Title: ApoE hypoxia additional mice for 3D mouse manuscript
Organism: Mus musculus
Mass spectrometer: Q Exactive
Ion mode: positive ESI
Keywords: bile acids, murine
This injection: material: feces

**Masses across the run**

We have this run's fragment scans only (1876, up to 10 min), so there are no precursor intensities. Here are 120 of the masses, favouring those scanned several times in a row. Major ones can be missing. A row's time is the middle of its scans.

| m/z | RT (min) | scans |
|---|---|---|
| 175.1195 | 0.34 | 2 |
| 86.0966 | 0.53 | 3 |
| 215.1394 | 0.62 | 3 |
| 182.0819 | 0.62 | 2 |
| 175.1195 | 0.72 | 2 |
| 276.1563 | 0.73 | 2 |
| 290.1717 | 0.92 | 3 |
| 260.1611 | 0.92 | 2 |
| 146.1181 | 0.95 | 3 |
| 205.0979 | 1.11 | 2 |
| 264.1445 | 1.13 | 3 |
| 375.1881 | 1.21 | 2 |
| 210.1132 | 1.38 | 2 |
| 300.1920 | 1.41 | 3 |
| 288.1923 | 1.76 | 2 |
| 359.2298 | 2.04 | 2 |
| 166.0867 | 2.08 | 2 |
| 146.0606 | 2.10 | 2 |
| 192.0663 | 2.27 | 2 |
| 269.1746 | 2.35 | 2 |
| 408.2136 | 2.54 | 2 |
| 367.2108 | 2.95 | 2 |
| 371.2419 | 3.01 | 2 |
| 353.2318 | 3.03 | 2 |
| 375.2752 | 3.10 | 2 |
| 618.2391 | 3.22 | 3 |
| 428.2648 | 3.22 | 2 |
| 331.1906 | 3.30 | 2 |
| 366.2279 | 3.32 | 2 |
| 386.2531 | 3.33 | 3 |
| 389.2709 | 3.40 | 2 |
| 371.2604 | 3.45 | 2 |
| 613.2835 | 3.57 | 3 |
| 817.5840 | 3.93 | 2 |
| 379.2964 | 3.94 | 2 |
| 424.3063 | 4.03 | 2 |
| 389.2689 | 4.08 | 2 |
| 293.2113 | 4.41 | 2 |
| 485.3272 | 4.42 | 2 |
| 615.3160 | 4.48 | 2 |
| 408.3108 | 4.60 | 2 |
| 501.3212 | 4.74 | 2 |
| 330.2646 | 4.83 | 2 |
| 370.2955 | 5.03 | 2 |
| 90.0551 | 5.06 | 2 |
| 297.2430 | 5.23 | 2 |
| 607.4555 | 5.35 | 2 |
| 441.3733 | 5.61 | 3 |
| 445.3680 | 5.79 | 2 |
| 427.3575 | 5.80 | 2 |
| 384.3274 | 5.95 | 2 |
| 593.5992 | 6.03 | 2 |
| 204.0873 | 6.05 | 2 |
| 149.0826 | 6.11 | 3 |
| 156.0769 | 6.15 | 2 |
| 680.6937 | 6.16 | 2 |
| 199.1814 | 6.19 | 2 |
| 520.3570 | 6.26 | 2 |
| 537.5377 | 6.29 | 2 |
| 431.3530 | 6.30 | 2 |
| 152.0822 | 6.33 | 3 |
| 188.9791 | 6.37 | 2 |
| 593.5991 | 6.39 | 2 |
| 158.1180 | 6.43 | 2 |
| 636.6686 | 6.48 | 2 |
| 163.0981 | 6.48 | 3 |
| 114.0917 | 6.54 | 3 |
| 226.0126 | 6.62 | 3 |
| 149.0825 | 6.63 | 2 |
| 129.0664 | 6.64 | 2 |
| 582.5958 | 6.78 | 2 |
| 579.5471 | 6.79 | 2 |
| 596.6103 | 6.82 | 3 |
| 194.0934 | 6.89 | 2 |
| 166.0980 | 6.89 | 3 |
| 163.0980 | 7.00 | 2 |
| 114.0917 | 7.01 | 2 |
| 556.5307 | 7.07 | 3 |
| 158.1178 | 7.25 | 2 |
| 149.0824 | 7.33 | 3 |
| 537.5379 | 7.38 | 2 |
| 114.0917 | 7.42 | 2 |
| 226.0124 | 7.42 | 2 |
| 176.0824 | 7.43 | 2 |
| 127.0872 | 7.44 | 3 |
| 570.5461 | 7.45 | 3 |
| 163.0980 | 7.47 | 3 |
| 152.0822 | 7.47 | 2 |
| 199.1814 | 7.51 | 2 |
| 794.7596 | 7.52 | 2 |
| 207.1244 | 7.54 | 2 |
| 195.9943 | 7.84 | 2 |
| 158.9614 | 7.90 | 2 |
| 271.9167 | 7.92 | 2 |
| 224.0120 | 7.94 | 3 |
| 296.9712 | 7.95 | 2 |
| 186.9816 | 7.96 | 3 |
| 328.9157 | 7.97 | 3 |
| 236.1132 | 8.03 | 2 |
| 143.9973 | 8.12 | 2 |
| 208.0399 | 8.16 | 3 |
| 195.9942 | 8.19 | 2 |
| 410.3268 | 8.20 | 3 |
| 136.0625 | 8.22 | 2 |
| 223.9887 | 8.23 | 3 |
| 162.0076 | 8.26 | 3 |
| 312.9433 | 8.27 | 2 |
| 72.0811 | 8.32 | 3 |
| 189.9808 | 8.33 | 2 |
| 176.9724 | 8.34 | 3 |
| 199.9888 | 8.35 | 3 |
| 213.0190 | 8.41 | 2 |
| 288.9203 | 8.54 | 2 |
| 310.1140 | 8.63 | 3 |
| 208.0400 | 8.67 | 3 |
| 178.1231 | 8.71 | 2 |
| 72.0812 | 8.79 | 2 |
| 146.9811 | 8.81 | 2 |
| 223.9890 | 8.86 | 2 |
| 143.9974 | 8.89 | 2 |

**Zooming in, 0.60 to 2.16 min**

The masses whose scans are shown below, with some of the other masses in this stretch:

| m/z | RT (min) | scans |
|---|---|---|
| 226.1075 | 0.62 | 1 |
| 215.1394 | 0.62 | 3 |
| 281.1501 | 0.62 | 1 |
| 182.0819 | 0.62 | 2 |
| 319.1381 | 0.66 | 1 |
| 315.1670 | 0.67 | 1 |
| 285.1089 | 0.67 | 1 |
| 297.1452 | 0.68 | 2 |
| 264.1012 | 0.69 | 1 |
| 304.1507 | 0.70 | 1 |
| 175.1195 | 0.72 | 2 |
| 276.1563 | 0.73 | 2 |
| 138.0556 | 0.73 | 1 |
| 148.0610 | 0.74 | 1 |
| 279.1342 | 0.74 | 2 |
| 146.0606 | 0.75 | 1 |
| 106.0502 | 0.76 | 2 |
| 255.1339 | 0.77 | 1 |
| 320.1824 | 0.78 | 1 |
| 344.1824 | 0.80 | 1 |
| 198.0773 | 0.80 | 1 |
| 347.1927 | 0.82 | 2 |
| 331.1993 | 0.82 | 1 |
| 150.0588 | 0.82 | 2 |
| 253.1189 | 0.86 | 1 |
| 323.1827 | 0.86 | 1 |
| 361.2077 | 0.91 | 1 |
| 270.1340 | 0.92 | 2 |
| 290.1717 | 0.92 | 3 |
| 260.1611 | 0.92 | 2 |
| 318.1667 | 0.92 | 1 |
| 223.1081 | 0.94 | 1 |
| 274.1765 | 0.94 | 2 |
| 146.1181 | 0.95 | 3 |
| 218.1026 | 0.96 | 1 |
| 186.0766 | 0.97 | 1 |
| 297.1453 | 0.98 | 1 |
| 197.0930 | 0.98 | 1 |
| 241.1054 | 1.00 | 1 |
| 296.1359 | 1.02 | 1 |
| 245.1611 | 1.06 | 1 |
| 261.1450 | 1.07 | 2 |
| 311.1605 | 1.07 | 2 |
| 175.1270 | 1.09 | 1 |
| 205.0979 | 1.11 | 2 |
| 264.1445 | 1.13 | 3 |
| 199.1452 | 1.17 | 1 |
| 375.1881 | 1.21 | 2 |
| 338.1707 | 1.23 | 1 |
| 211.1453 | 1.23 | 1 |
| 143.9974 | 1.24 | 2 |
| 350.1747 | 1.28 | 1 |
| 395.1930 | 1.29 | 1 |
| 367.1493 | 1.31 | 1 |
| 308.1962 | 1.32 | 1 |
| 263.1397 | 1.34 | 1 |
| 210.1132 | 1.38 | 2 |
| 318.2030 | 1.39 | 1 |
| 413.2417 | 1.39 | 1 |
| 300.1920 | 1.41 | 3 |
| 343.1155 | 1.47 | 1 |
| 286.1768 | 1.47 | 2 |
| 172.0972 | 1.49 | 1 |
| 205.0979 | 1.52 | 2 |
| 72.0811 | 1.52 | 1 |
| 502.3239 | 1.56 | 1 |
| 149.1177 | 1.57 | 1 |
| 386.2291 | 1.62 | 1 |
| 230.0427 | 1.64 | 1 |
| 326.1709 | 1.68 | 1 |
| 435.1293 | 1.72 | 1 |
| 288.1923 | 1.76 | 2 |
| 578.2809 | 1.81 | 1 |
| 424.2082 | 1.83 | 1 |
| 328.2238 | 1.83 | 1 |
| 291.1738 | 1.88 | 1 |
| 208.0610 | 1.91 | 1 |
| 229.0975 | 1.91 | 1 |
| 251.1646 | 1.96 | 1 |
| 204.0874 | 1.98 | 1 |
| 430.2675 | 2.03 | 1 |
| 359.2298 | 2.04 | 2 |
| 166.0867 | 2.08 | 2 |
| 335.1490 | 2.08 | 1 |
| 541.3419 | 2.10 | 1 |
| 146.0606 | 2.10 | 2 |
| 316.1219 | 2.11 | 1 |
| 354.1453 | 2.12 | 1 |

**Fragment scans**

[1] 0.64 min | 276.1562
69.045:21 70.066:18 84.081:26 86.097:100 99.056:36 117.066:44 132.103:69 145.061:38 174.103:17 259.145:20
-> Ion C11H22N3O5+, likely [M+H]+ of C11H21N3O5; structure open. (p = 0.98). Likely class: Carboxylic acids and derivatives.
Structure candidates for C11H21N3O5 [M+H]+, most likely first: Gly-Ser-Leu, CC(C)CC(NC(=O)C(CO)NC(=O)CN)C(=O)O 41%; Gly-Ser-Ile, CCC(C)C(NC(=O)C(CO)NC(=O)CN)C(=O)O 6%; other 53%
Annotated peaks: 69.045 C3H5N2+; 70.066 C4H8N+; 84.081 C5H10N+; 86.097 C5H12N+; 99.056 C4H7N2O+; 117.066 C4H9N2O2+; 132.103 C6H14NO2+; 145.061 C5H9N2O3+; 174.103 C10H12N3+

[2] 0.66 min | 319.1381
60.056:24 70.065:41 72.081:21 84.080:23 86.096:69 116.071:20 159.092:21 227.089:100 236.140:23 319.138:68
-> Fragments with one fitting formula: 159.092 C10H11N2+, 116.071 C5H10NO2+, 86.096 C5H12N+, 84.080 C5H10N+, 72.081 C4H10N+, 70.065 C4H8N+. Often a marker: 159.092 (tryptophan immonium), 86.096 (leucine or isoleucine immonium), 84.080 (lysine or pipecolate immonium); isomers are possible.

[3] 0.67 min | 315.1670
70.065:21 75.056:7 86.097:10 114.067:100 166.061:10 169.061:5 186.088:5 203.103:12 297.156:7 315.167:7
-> Ion formula probably C13H23N4O5+. The call may need more than this one scan. (p = 0.71).
Annotated peaks: 70.065 C4H8N+; 75.056 C2H7N2O+; 86.097 C5H12N+; 114.067 C4H8N3O+; 166.061 C7H8N3O2+; 169.061 C7H9N2O3+; 186.088 C7H12N3O3+; 203.103 C8H15N2O4+; 297.156 C13H21N4O4+ (H2O lost); 315.167 C13H23N4O5+ (precursor)

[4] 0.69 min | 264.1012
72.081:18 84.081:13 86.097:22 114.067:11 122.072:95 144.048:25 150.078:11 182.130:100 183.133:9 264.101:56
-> Fragments with one fitting formula: 150.078 C6H8N5+, 122.072 C6H8N3+, 114.067 C4H8N3O+, 86.097 C5H12N+, 84.081 C5H10N+, 72.081 C4H10N+. Often a marker: 86.097 (leucine or isoleucine immonium); isomers are possible. Tentative formulas, best first: C9H18N3O4S+ 0.41.

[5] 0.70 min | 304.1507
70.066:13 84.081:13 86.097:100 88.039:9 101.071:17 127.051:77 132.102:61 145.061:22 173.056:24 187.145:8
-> Ion C12H22N3O6+, likely [M+H]+ of C12H21N3O6; structure open. (p = 0.97).
Structure candidates for C12H21N3O6 [M+H]+, most likely first: Gly-Asp-Leu, CC(C)CC(NC(=O)C(CC(=O)O)NC(=O)CN)C(=O)O 11%; Gly-Asp-Ile, CCC(C)C(NC(=O)C(CC(=O)O)NC(=O)CN)C(=O)O 11%; other 78%
Annotated peaks: 70.066 C4H8N+; 84.081 C5H10N+; 86.097 C5H12N+; 88.039 C3H6NO2+; 101.071 C4H9N2O+; 127.051 C5H7N2O2+; 132.102 C6H14NO2+; 145.061 C5H9N2O3+; 173.056 C6H9N2O4+; 187.145 C9H19N2O2+

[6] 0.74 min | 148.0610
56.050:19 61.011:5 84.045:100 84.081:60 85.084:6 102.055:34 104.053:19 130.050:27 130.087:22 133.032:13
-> C5H9NO4, seen as [M+H]+; assigned to glutamic acid, NC(CCC(=O)O)C(=O)O. (p = 0.99). Likely class: Carboxylic acids and derivatives.
Structure candidates for C5H9NO4 [M+H]+, most likely first: glutamic acid, NC(CCC(=O)O)C(=O)O 99%; other 1%
Annotated peaks: 56.050 C3H6N+ (C2H4O4 lost); 84.045 C4H6NO+ (CH2O2 + H2O lost); 102.055 C4H8NO2+ (CH2O2 lost); 130.050 C5H8NO3+ (H2O lost)

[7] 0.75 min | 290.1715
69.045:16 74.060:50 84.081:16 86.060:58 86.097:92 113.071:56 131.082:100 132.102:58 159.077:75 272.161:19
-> Ion C12H24N3O5+, likely [M+H]+ of C12H23N3O5; structure open. (p = 0.97). Likely class: Carboxylic acids and derivatives.
Structure candidates for C12H23N3O5 [M+H]+, most likely first: Gly-Thr-Leu, CC(C)CC(NC(=O)C(NC(=O)CN)C(C)O)C(=O)O 12%; Ser-Ala-Leu, CC(C)CC(NC(=O)C(C)NC(=O)C(N)CO)C(=O)O 3%; other 85%
Annotated peaks: 69.045 C3H5N2+; 74.060 C3H8NO+; 84.081 C5H10N+; 86.060 C4H8NO+; 86.097 C5H12N+; 113.071 C5H9N2O+; 131.082 C5H11N2O2+; 132.102 C6H14NO2+; 159.077 C6H11N2O3+; 272.161 C12H22N3O4+ (H2O lost)

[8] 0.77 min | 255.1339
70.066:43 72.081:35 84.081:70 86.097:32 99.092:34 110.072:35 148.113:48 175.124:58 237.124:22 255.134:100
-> Ion formula probably C12H19N2O4+. (p = 0.80).
Annotated peaks: 70.066 C4H8N+; 72.081 C4H10N+; 84.081 C5H10N+; 86.097 C5H12N+; 99.092 C5H11N2+; 148.113 C10H14N+; 175.124 C11H15N2+ (CH4O4 lost); 237.124 C12H17N2O3+ (H2O lost); 255.134 C12H19N2O4+ (precursor)

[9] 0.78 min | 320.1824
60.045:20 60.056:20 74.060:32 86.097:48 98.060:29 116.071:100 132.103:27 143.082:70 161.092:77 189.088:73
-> Ion C13H26N3O6+, likely [M+H]+ of C13H25N3O6; structure open. (p = 0.97). Likely class: Carboxylic acids and derivatives.
Structure candidates for C13H25N3O6 [M+H]+, most likely first: Ser-Thr-Ile, CCC(C)C(NC(=O)C(NC(=O)C(N)CO)C(C)O)C(=O)O 11%; Ser-Thr-Leu, CC(C)CC(NC(=O)C(NC(=O)C(N)CO)C(C)O)C(=O)O 10%; other 79%
Annotated peaks: 60.045 C2H6NO+; 74.060 C3H8NO+; 86.097 C5H12N+; 98.060 C5H8NO+; 116.071 C5H10NO2+; 132.103 C6H14NO2+; 143.082 C6H11N2O2+; 161.092 C6H13N2O3+; 189.088 C7H13N2O4+

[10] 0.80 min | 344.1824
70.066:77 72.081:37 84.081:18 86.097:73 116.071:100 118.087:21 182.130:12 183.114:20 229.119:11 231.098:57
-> Tentatively Leu-Asp-Pro, CC(C)CC(N)C(=O)NC(CC(=O)O)C(=O)N1CCCC1C(=O)O or a related isomer (C15H25N3O6, [M+H]+). (p = 0.51).
Structure candidates for C15H25N3O6 [M+H]+, most likely first: Leu-Asp-Pro, CC(C)CC(N)C(=O)NC(CC(=O)O)C(=O)N1CCCC1C(=O)O 18%; Ile-Asp-Pro, CCC(C)C(N)C(=O)NC(CC(=O)O)C(=O)N1CCCC1C(=O)O 8%; other 74%
Annotated peaks: 70.066 C4H8N+; 72.081 C4H10N+; 84.081 C5H10N+; 86.097 C5H12N+; 116.071 C5H10NO2+; 118.087 C5H12NO2+; 182.130 C9H16N3O+; 183.114 C9H15N2O2+; 229.119 C10H17N2O4+; 231.098 C9H15N2O5+

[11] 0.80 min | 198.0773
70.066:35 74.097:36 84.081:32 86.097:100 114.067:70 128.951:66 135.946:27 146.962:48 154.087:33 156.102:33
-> Ion formula probably C9H12NO4+. The call may need more than this one scan.

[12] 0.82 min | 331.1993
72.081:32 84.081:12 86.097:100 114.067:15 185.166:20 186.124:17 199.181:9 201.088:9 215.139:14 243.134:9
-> Ion C14H27N4O5+, likely [M+H]+ of C14H26N4O5; structure open. (p = 0.96).
Annotated peaks: 72.081 C4H10N+; 84.081 C5H10N+; 86.097 C5H12N+; 114.067 C4H8N3O+; 185.166 C10H21N2O+; 186.124 C8H16N3O2+; 199.181 C11H23N2O+; 201.088 C8H13N2O4+; 215.139 C10H19N2O3+; 243.134 C11H19N2O4+ (C3H8N2O lost)

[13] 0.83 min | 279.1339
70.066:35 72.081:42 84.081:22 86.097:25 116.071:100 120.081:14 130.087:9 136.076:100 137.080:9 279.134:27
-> C14H18N2O4, [M+H]+: tyrosyl-proline or an isomer (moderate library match). NC(Cc1ccc(O)cc1)C(=O)N1CCCC1C(=O)O. Compound class: Organic acids and derivatives > Carboxylic acids and derivatives.
Annotated peaks: 70.066 C4H8N+; 72.081 C4H10N+; 84.081 C5H10N+; 86.097 C5H12N+; 116.071 C5H10NO2+; 120.081 C8H10N+; 136.076 C8H10NO+; 279.134 C14H19N2O4+ (precursor)

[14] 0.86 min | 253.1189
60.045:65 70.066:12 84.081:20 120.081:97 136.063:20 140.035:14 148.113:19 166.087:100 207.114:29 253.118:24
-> Tentative: Ser-phe (C12H16N2O4, [M+H]+), C(N)(CO)C(=O)NC(Cc1ccccc1)C(=O)O, or a close isomer. Compound class: Carboxylic acids and derivatives.
Annotated peaks: 60.045 C2H6NO+; 70.066 C4H8N+; 84.081 C5H10N+; 120.081 C8H10N+; 166.087 C9H12NO2+ (C3H5NO2 lost); 207.114 C11H15N2O2+ (CH2O2 lost); 253.118 C12H17N2O4+ (precursor)

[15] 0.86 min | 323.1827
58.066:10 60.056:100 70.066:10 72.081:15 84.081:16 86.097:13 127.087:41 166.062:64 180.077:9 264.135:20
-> Fragments with one fitting formula: 127.087 C6H11N2O+, 86.097 C5H12N+, 84.081 C5H10N+, 72.081 C4H10N+, 70.066 C4H8N+, 58.066 C3H8N+. Often a marker: 84.081 (lysine or pipecolate immonium); isomers are possible. Tentative formulas, best first: C14H23N6O3+ 0.31.

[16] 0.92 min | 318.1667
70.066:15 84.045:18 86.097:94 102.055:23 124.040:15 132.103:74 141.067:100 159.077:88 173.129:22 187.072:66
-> Ion C13H24N3O6+, likely [M+H]+ of C13H23N3O6; structure open. (p = 0.99). Likely class: Carboxylic acids and derivatives.
Structure candidates for C13H23N3O6 [M+H]+, most likely first: Gly-Glu-Ile, CCC(C)C(NC(=O)C(CCC(=O)O)NC(=O)CN)C(=O)O 10%; Gly-Glu-Leu, CC(C)CC(NC(=O)C(CCC(=O)O)NC(=O)CN)C(=O)O 9%; other 81%
Annotated peaks: 70.066 C4H8N+; 84.045 C4H6NO+; 86.097 C5H12N+; 102.055 C4H8NO2+; 124.040 C6H6NO2+; 132.103 C6H14NO2+; 141.067 C6H9N2O2+; 159.077 C6H11N2O3+; 173.129 C8H17N2O2+; 187.072 C7H11N2O4+

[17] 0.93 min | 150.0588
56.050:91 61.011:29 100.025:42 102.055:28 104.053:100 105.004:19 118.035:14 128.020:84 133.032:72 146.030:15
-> C5H11NO2S, seen as [M+H]+; assigned to Methionine, CSCCC(N)C(=O)O. (p = 0.96). Likely class: Carboxylic acids and derivatives.
Structure candidates for C5H11NO2S [M+H]+, most likely first: Methionine, CSCCC(N)C(=O)O 96%; other 4%
Annotated peaks: 56.050 C3H6N+ (C2H6O2S lost); 61.011 C2H5S+ (C3H7NO2 lost); 102.055 C4H8NO2+ (CH4S lost); 104.053 C4H10NS+ (CH2O2 lost); 133.032 C5H9O2S+ (NH3 lost)

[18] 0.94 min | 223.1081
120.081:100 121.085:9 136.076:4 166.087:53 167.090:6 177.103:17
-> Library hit: Glycyl-L-phenylalanine; C11H14N2O3; [M+H]+; NCC(=O)NC(Cc1ccccc1)C(=O)O. Belongs to Organic acids and derivatives > Carboxylic acids and derivatives.
Annotated peaks: 120.081 C8H10N+ phenylalanine immonium; 166.087 C9H12NO2+ (*NC(Cc1ccccc1)C(=O)O); 177.103 C10H13N2O+ (CH2O2 lost)

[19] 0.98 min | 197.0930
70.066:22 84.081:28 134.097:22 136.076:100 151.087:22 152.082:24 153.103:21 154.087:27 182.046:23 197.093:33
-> Ion C9H13N2O3+, likely [M+H]+ of C9H12N2O3; structure open. (p = 0.82).
Annotated peaks: 70.066 C4H8N+; 84.081 C5H10N+; 136.076 C8H10NO+ (CH3NO2 lost); 151.087 C8H11N2O+ (CH2O2 lost); 153.103 C8H13N2O+ (CO2 lost); 154.087 C8H12NO2+ (HNCO lost); 197.093 C9H13N2O3+ (precursor)

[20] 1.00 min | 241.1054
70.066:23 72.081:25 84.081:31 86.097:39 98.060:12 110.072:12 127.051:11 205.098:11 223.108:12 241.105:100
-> Fragments with one fitting formula: 110.072 C5H8N3+, 98.060 C5H8NO+, 86.097 C5H12N+, 84.081 C5H10N+, 72.081 C4H10N+, 70.066 C4H8N+. Often a marker: 110.072 (histidine immonium), 86.097 (leucine or isoleucine immonium), 84.081 (lysine or pipecolate immonium); isomers are possible.

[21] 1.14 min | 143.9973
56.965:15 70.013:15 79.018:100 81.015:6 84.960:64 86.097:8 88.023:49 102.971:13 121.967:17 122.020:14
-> Fragments with one fitting formula: 79.018 C5H3O+.

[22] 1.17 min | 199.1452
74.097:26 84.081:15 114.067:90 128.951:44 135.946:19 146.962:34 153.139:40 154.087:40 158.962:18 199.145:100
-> Ion formula probably C10H19N2O2+. The call may need more than this one scan.

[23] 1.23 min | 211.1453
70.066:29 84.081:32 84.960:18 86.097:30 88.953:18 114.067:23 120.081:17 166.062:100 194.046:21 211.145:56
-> Ion formula probably C11H19N2O2+.

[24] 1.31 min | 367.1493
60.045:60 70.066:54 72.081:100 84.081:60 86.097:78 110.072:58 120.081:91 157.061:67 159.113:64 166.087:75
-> Fragments with one fitting formula: 159.113 C7H15N2O2+, 157.061 C6H9N2O3+, 120.081 C8H10N+, 110.072 C5H8N3+, 86.097 C5H12N+, 84.081 C5H10N+, 72.081 C4H10N+, 70.066 C4H8N+, 60.045 C2H6NO+. Often a marker: 120.081 (phenylalanine immonium), 110.072 (histidine immonium), 86.097 (leucine or isoleucine immonium); isomers are possible. Tentative formulas, best first: C17H23N2O7+ 0.08.

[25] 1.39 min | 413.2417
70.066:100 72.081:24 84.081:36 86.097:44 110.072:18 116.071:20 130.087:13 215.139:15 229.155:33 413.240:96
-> Fragments with one fitting formula: 130.087 C6H12NO2+, 116.071 C5H10NO2+, 110.072 C5H8N3+, 86.097 C5H12N+, 84.081 C5H10N+, 72.081 C4H10N+, 70.066 C4H8N+. Often a marker: 110.072 (histidine immonium), 86.097 (leucine or isoleucine immonium), 84.081 (lysine or pipecolate immonium); isomers are possible.

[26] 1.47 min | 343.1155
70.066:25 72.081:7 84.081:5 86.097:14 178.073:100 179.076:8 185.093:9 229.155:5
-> Fragments with one fitting formula: 86.097 C5H12N+, 72.081 C4H10N+, 70.066 C4H8N+. Often a marker: 70.066 (proline immonium); isomers are possible.

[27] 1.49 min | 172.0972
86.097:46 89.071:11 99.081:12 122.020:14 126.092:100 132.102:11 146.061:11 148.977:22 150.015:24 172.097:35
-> Ion C8H14NO3+, likely [M+H]+ of C8H13NO3; structure open. (p = 0.78).
Annotated peaks: 86.097 C5H12N+ (C3H2O3 lost); 99.081 C6H11O+ (C2H3NO2 lost); 126.092 C7H12NO+ (CH2O2 lost); 172.097 C8H14NO3+ (precursor)

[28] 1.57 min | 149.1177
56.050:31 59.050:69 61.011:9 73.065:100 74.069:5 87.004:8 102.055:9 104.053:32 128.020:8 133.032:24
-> Ion formula probably C7H17O3+. (p = 0.53).
Annotated peaks: 59.050 C3H7O+ (C4H10O2 lost); 73.065 C4H9O+ (C3H8O2 lost)

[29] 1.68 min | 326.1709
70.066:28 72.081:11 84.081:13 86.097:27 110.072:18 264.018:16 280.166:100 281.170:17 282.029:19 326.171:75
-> Ion C15H24N3O5+, likely [M+H]+ of C15H23N3O5; structure open. (p = 0.79).
Annotated peaks: 70.066 C4H8N+; 72.081 C4H10N+; 84.081 C5H10N+; 86.097 C5H12N+; 110.072 C5H8N3+; 280.166 C14H22N3O3+ (CH2O2 lost); 326.171 C15H24N3O5+ (precursor)

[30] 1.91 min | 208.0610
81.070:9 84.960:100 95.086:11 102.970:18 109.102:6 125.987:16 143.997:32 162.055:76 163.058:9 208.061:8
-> Ion C10H10NO4+, likely [M+H]+ of C10H9NO4; structure open. Some main peaks are unassigned, so the spectrum may be mixed.

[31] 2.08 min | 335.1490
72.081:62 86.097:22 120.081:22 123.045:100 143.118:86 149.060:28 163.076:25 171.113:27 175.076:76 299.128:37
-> Precursor loses 2 H2O to 299.128. Fragments with one fitting formula: 171.113 C8H15N2O2+, 143.118 C7H15N2O+, 123.045 C7H7O2+, 120.081 C8H10N+, 86.097 C5H12N+, 72.081 C4H10N+. Often a marker: 120.081 (phenylalanine immonium), 86.097 (leucine or isoleucine immonium); isomers are possible.

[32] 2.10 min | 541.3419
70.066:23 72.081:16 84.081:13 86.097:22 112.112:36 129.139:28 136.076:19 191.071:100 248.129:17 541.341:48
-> Ion C30H45N4O5+, likely [M+H]+ of C30H44N4O5; structure open. (p = 0.87).
Annotated peaks: 70.066 C4H8N+; 72.081 C4H10N+; 84.081 C5H10N+; 86.097 C5H12N+; 112.112 C7H14N+; 129.139 C7H17N2+; 136.076 C8H10NO+; 191.071 C11H11O3+; 248.129 C14H18NO3+; 541.341 C30H45N4O5+ (precursor)

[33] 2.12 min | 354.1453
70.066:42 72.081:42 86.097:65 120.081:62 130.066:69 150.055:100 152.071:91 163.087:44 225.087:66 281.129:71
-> [M+H]+ of C19H19N3O4; best candidate, uncertain: Cc1ncc(CO)c(C2NC(C(=O)O)Cc3c2[nH]c2ccccc32)c1O. (p = 0.52).
Structure candidates for C19H19N3O4 [M+H]+, most likely first: Cc1ncc(CO)c(C2NC(C(=O)O)Cc3c2[nH]c2ccccc32)c1O 52%; other 48%
Annotated peaks: 70.066 C4H8N+; 72.081 C4H10N+; 86.097 C5H12N+; 120.081 C8H10N+; 130.066 C9H8N+; 150.055 C8H8NO2+; 152.071 C8H10NO2+; 163.087 C9H11N2O+; 225.087 C10H13N2O4+; 281.129 C17H17N2O2+ (C2H3NO2 lost)

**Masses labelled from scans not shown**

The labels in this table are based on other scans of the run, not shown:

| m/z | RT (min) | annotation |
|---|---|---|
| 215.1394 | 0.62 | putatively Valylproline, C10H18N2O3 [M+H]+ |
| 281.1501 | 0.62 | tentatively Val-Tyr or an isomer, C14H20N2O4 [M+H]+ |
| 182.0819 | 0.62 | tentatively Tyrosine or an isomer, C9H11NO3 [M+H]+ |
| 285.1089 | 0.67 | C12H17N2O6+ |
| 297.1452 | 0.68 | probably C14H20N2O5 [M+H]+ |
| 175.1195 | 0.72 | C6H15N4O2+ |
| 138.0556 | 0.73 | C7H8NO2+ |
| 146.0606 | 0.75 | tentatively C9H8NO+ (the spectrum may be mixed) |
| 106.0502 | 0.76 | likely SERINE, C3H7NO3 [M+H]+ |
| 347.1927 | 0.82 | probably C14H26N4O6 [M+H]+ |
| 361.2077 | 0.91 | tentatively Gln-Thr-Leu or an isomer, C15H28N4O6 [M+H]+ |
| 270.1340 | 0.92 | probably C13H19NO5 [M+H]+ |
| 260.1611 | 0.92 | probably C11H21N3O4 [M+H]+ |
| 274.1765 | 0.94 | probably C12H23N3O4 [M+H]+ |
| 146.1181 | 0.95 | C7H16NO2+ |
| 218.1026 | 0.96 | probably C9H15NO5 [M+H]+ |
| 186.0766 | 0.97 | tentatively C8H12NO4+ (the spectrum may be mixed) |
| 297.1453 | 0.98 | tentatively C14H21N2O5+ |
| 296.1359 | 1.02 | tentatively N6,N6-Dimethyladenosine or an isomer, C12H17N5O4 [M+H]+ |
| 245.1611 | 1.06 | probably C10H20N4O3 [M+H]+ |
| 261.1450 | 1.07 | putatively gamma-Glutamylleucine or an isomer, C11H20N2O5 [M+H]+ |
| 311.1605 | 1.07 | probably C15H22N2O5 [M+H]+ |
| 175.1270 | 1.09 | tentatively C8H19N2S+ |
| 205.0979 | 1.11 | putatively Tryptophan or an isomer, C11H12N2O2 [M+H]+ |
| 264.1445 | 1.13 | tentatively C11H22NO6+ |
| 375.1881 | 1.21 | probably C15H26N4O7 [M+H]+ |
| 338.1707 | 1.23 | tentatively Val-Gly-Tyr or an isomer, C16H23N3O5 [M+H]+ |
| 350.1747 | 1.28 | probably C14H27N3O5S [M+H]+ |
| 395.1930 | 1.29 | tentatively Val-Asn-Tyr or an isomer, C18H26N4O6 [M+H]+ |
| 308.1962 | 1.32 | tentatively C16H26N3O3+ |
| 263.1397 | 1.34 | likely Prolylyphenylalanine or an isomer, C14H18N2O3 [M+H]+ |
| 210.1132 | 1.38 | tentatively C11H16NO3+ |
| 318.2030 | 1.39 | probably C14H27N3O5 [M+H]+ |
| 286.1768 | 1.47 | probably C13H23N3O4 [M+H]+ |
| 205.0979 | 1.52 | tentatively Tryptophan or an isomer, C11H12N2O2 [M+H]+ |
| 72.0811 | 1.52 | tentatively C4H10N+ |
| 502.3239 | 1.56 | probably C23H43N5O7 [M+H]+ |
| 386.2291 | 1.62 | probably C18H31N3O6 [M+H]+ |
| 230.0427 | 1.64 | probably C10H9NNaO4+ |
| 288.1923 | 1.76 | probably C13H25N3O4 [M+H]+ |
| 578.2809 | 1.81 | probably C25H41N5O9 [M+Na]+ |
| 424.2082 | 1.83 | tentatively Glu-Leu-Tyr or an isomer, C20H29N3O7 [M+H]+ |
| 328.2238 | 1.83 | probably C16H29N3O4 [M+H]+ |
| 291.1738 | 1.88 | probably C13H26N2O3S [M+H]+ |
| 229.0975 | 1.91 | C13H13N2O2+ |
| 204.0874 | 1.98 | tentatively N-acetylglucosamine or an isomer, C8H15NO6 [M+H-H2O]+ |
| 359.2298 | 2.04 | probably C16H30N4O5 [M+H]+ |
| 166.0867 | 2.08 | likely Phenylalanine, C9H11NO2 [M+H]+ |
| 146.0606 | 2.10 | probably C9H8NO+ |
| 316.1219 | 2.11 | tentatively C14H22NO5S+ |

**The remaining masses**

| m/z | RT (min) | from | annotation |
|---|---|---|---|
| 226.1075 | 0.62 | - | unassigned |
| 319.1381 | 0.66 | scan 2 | unassigned |
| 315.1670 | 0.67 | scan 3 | tentatively C13H23N4O5+ |
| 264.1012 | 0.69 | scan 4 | unassigned |
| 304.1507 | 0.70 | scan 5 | probably C12H21N3O6 [M+H]+ |
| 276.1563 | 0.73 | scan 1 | probably C11H21N3O5 [M+H]+ |
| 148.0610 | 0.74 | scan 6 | glutamic acid, C5H9NO4 [M+H]+ |
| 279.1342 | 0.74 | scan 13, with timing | tentatively tyrosyl-proline or an isomer, C14H18N2O4 [M+H]+, though it may just be [M+H-H2O]+ of the molecule that gives 297.1452 (C14H20N2O5) |
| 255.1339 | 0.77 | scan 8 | tentatively C12H19N2O4+ |
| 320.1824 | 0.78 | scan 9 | probably C13H25N3O6 [M+H]+ |
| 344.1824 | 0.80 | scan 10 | tentatively Leu-Asp-Pro or an isomer, C15H25N3O6 [M+H]+ |
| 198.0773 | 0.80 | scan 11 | tentatively C9H12NO4+ |
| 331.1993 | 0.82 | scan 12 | probably C14H26N4O5 [M+H]+ |
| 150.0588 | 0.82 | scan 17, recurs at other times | Methionine, C5H11NO2S [M+H]+ (perhaps background, or a peak's tail) |
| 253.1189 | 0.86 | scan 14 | tentatively Ser-phe or an isomer, C12H16N2O4 [M+H]+ |
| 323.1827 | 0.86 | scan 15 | unassigned |
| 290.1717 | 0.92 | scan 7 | probably C12H23N3O5 [M+H]+ |
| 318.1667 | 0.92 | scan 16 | probably C13H23N3O6 [M+H]+ |
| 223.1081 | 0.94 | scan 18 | putatively Glycyl-L-phenylalanine, C11H14N2O3 [M+H]+ |
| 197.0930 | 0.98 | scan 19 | probably C9H12N2O3 [M+H]+ |
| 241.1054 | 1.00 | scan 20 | unassigned |
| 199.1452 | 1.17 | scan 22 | tentatively C10H19N2O2+ |
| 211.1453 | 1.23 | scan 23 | tentatively C11H19N2O2+ |
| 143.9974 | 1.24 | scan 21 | unassigned |
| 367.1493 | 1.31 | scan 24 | unassigned |
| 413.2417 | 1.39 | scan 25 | unassigned |
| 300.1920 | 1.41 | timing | probably [M+H-H2O]+ of the molecule that gives 318.2030 (C14H27N3O5) |
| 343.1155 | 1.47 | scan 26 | unassigned |
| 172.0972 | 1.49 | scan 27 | probably C8H13NO3 [M+H]+ |
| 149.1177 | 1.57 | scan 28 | tentatively C7H17O3+ |
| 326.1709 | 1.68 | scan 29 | probably C15H23N3O5 [M+H]+ |
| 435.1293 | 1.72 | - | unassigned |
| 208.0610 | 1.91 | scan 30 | probably C10H9NO4 [M+H]+ (the spectrum may be mixed) |
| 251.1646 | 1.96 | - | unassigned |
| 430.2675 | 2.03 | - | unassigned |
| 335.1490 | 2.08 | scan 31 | unassigned |
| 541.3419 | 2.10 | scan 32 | probably C30H44N4O5 [M+H]+ |
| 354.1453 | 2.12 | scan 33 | tentatively Cc1ncc(CO)c(C2NC(C(=O)O)Cc3c2[nH]c2ccccc32)c1O, C19H19N3O4 [M+H]+ |

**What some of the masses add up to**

- At 1.39 min, 2 masses probably come from one molecule, C14H27N3O5: 318.2030 [M+H]+ and 300.1920 [M+H-H2O]+.